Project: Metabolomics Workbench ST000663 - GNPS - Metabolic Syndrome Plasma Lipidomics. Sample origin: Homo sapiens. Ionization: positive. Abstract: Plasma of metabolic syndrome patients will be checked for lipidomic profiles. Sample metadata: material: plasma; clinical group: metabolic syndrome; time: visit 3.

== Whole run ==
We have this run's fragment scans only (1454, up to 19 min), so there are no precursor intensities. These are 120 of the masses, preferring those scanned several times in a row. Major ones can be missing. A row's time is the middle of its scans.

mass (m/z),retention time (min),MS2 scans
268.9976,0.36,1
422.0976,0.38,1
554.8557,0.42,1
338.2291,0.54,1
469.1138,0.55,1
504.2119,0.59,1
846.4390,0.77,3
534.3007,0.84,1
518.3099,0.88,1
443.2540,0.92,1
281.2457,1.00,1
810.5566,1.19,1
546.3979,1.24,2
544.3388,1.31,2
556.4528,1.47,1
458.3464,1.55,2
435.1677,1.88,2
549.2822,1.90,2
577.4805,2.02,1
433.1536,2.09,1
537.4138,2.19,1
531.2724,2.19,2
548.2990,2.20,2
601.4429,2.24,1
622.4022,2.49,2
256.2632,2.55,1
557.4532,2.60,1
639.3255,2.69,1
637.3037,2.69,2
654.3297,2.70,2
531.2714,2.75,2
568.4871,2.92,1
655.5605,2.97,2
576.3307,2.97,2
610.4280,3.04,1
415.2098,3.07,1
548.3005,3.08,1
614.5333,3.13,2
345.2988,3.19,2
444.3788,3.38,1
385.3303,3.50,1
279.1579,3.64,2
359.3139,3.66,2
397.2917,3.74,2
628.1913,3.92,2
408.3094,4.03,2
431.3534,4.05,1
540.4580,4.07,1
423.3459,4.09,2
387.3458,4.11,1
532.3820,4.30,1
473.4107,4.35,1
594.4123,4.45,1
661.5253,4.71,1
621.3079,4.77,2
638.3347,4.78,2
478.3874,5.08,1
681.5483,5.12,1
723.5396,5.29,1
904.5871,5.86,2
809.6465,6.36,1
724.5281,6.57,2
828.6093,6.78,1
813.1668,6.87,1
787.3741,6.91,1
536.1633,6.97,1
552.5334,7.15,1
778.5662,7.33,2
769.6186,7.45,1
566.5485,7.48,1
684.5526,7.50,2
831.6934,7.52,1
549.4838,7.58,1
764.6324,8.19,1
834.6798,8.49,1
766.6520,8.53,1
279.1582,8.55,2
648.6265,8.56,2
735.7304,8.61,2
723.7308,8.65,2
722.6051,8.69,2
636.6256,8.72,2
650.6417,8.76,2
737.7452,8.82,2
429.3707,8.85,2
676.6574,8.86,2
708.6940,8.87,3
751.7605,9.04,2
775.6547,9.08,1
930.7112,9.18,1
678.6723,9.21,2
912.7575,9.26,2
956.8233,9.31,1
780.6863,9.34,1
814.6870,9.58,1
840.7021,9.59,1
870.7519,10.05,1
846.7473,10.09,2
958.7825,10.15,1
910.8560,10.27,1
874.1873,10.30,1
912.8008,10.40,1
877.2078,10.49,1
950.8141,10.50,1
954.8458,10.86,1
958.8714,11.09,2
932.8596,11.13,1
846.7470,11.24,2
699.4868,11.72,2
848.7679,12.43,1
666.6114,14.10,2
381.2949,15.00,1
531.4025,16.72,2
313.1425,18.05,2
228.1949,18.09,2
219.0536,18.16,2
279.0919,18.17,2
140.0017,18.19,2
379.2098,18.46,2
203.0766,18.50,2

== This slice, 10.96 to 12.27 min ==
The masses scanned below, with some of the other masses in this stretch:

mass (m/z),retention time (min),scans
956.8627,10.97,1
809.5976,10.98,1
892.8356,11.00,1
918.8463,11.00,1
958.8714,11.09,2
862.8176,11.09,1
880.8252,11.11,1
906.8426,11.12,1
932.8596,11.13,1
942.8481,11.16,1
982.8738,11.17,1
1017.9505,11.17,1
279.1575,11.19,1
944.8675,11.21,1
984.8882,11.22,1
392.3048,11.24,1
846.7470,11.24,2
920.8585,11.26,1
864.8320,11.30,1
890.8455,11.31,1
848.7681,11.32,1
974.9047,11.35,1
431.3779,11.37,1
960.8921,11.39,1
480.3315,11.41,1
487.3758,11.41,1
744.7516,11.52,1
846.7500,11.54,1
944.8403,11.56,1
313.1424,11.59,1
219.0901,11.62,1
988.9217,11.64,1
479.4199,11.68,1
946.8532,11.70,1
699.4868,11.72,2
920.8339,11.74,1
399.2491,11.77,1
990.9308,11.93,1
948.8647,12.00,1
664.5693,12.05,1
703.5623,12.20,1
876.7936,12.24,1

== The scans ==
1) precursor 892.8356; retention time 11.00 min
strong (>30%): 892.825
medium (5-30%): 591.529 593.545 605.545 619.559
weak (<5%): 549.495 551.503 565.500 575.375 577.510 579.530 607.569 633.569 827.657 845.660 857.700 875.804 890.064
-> The ion is C56H110NO6+. A better scan would help confirm this.

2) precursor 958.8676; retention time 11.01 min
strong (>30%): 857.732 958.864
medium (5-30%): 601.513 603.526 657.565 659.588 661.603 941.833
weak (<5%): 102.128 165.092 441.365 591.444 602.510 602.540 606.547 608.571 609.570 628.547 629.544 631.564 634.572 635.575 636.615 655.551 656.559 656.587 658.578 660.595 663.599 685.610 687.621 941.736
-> The ion is C61H114NO6+. The selected precursor is its M+2 isotope peak.

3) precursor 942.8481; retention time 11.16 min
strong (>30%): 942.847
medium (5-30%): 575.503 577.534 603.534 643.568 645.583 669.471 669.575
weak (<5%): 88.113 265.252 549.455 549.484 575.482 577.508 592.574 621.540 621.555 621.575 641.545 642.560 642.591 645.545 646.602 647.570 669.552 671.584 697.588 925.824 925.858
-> Lipid: TG 57:4 (C60H108O6, [M+NH4]+).
Assigned peaks: 88.113 C5H14N+; 265.252 C18H33O+; 549.484 C35H65O4+; 575.503 C37H67O4+; 577.508 C36H67NO4+•; 603.534 C39H71O4+; 643.568 C42H75O4+; 645.545 C41H73O5+; 645.583 C42H77O4+; 646.602 C38H80NO6+; 671.584 C43H77NO4+•; 925.824 C60H109O6+ (loss of NH3); 942.847 C60H112NO6+ (precursor)

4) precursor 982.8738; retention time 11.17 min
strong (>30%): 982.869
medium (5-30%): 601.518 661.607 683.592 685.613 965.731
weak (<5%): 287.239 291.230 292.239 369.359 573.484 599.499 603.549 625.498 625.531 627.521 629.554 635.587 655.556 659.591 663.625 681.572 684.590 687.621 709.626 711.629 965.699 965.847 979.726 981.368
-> [M+NH4]+ of TG 60:5, C63H112O6 (rule-based lipid annotation).
Assigned peaks: 287.239 C20H31O+; 573.484 C37H65O4+; 601.518 C39H69O4+; 629.554 C41H73O4+; 663.625 C43H83O4+; 681.572 C44H75NO4+•; 684.590 C44H78NO4+; 685.613 C45H81O4+; 711.629 C47H83O4+; 965.847 C63H113O6+ (loss of NH3); 982.869 C63H116NO6+ (precursor)

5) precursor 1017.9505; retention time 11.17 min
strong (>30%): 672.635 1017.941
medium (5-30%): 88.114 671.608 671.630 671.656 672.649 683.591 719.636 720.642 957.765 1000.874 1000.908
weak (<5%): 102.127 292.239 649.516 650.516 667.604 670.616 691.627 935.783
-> Tentative composition C64H125N2O6+. This ion alone may not settle the call. Confidence 0.81.
Assigned peaks: 102.127 C6H16N+; 671.656 C42H87O5+; 672.649 C41H86NO5+; 683.591 C40H79N2O6+; 691.627 C44H83O5+; 720.642 C44H84N2O5+•; 1017.941 C64H125N2O6+ (precursor)

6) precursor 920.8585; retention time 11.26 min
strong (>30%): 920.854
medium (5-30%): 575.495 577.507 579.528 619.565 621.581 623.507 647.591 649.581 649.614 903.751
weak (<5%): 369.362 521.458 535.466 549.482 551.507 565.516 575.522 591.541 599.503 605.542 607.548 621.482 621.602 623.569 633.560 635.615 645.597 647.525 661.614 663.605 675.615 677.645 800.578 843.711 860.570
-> [M+NH4]+ of TG 55:1, C58H110O6 (rule-based lipid annotation).
Assigned peaks: 521.458 C33H61O4+; 551.507 C35H67O4+; 565.516 C36H69O4+; 575.522 C34H71O6+; 577.507 C36H67NO4+•; 605.542 C38H71NO4+•; 619.565 C40H75O4+; 621.581 C40H77O4+; 649.581 C41H77O5+; 649.614 C42H81O4+; 661.614 C43H81O4+; 677.645 C44H85O4+; 920.854 C58H114NO6+ (precursor)

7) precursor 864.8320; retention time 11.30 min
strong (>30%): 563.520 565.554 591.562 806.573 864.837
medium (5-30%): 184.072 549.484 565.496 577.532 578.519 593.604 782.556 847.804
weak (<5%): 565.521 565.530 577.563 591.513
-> The ion is C55H110NO5+. Confidence 1.00. Class: Glycerolipids.
Assigned peaks: 565.554 C37H73O3+; 864.837 C55H110NO5+ (precursor)

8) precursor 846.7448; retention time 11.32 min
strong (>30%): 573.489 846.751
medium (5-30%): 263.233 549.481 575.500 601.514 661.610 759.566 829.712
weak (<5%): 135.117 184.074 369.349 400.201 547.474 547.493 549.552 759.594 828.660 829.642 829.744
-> Tentative composition C53H100NO6+.
Assigned peaks: 547.474 C35H63O4+; 547.493 C32H67O6+; 573.489 C37H65O4+; 575.500 C37H67O4+; 661.610 C43H81O4+; 846.751 C53H100NO6+ (precursor)

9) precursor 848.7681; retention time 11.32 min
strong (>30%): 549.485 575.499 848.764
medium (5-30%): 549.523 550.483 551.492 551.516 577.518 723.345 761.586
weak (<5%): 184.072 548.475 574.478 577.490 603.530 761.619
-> [M+NH4]+ of TG 50:2, C53H98O6 (rule-based lipid annotation).
Assigned peaks: 549.485 C35H65O4+; 549.523 C36H69O3+; 550.483 C34H64NO4+; 577.518 C37H69O4+; 848.764 C53H102NO6+ (precursor)

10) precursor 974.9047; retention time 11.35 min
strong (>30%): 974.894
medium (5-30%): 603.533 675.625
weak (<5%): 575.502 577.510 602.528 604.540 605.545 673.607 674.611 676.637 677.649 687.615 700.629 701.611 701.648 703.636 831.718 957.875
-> Lipid: TG 59:2 (C62H116O6, [M+NH4]+).
Assigned peaks: 575.502 C37H67O4+; 577.510 C36H67NO4+•; 603.533 C39H71O4+; 674.611 C43H80NO4+; 675.625 C44H83O4+; 677.649 C44H85O4+; 701.648 C46H85O4+

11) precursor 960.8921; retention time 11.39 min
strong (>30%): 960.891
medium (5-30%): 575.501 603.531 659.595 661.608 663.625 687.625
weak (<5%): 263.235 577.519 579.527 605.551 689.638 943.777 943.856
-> [M+NH4]+ of TG 58:2, C61H114O6 (rule-based lipid annotation).
Assigned peaks: 575.501 C37H67O4+; 577.519 C37H69O4+; 603.531 C39H71O4+; 605.551 C39H73O4+; 659.595 C43H79O4+; 661.608 C43H81O4+; 663.625 C43H83O4+; 687.625 C45H83O4+; 960.891 C61H118NO6+ (precursor)

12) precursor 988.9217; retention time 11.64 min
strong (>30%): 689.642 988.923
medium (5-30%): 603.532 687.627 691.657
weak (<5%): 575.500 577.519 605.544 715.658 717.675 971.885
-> Level 3: TG 60:2 | C63H118O6 | [M+NH4]+.
Assigned peaks: 575.500 C37H67O4+; 603.532 C39H71O4+; 687.627 C45H83O4+; 689.642 C45H85O4+; 691.657 C45H87O4+; 715.658 C47H87O4+; 988.923 C63H122NO6+ (precursor)

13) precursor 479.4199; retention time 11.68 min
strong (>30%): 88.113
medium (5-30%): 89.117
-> Likely CC(C)CCNC(=O)CCC(C)C1CCC2C3C(O)CC4CC(O)CCC4(C)C3CCC12C or a close isomer (C29H51NO3, [M+NH4]+). Confidence 0.75. Class: Steroids and steroid derivatives.
Assigned peaks: 88.113 C5H14N+
Candidates for C29H51NO3 [M+NH4]+, with the chance of each: 0.35 CC(C)CCNC(=O)CCC(C)C1CCC2C3C(O)CC4CC(O)CCC4(C)C3CCC12C; 0.65 something else

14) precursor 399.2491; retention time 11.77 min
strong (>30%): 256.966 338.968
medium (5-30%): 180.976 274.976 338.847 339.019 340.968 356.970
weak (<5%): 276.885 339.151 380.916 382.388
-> Tentative composition C18H40O7P+. Some main peaks are unassigned, so the spectrum may be mixed.

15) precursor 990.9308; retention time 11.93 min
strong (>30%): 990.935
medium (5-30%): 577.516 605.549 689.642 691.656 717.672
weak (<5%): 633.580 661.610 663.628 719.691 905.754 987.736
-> Tentative composition C63H124NO6+.
Assigned peaks: 577.516 C37H69O4+; 605.549 C39H73O4+; 633.580 C41H77O4+; 661.610 C43H81O4+; 689.642 C45H85O4+; 691.656 C45H87O4+; 717.672 C47H89O4+; 990.935 C63H124NO6+ (precursor)

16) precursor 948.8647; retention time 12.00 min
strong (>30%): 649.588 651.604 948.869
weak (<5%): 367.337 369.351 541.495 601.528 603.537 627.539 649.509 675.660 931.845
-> Ion C63H114NO4+, likely [M+NH4]+ of C63H110O4; structure open. Confidence 0.73.
Assigned peaks: 367.337 C27H43+; 603.537 C39H71O4+; 649.588 C45H77O2+; 651.604 C45H79O2+; 948.869 C63H114NO4+ (precursor)
Candidates for C63H110O4 [M+NH4]+, with the chance of each: 0.19 CCCCCC=CCC=CCCCCCCCC(=O)OC(CCCCCC)CCCCCCCCCCC(=O)OC1CCC2(C)C(=CCC3C2CCC2(C)C(C(C)CCCC(C)C)CCC32)C1 (in silico); 0.81 something else

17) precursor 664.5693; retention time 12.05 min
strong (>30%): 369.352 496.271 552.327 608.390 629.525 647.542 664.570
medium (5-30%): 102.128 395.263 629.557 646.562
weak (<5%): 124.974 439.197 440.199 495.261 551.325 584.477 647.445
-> Precursor loses H2O to 646.562. Small ions: 102.128 C6H16N+.

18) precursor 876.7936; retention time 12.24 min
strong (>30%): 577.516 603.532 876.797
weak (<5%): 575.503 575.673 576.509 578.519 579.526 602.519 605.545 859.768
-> Lipid: TG 52:2 (C55H102O6, [M+NH4]+).
Assigned peaks: 577.516 C37H69O4+; 603.532 C39H71O4+; 876.797 C55H106NO6+ (precursor)

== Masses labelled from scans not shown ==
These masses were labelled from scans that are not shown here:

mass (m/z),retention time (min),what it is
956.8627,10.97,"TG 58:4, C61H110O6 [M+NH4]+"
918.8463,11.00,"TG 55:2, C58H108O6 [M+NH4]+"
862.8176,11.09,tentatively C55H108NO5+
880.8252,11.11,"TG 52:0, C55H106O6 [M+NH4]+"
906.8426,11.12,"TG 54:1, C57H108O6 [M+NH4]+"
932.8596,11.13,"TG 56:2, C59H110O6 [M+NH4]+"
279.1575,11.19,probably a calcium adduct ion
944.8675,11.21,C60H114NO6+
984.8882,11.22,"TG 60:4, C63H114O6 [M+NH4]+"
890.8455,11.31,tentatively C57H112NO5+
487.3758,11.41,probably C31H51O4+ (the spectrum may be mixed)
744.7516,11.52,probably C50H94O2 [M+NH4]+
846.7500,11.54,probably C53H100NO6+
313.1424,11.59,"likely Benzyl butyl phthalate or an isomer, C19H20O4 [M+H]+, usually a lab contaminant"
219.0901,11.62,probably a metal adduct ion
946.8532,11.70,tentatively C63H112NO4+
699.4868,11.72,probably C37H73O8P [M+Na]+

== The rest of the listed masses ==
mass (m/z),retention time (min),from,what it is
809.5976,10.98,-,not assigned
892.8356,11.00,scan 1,probably C56H110NO6+
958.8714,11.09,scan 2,perhaps an isotope peak of C61H114NO6+
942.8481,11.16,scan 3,"TG 57:4, C60H108O6 [M+NH4]+"
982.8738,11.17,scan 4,"TG 60:5, C63H112O6 [M+NH4]+"
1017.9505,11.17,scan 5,tentatively C64H125N2O6+
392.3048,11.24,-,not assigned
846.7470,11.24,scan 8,tentatively C53H100NO6+
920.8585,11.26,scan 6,"TG 55:1, C58H110O6 [M+NH4]+"
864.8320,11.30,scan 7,C55H110NO5+
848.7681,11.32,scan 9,"TG 50:2, C53H98O6 [M+NH4]+"
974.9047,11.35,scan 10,"TG 59:2, C62H116O6 [M+NH4]+"
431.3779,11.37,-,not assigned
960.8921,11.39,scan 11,"TG 58:2, C61H114O6 [M+NH4]+"
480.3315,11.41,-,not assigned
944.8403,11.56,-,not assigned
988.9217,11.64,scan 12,"TG 60:2, C63H118O6 [M+NH4]+"
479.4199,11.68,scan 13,"likely CC(C)CCNC(=O)CCC(C)C1CCC2C3C(O)CC4CC(O)CCC4(C)C3CCC12C or an isomer, C29H51NO3 [M+NH4]+"
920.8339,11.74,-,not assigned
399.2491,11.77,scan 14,tentatively C18H40O7P+ (the spectrum may be mixed)
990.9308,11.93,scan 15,tentatively C63H124NO6+
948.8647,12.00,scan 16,probably C63H110O4 [M+NH4]+
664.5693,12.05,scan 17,not assigned
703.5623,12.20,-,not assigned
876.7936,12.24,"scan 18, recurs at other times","TG 52:2, C55H102O6 [M+NH4]+ (perhaps background, or a peak's tail)"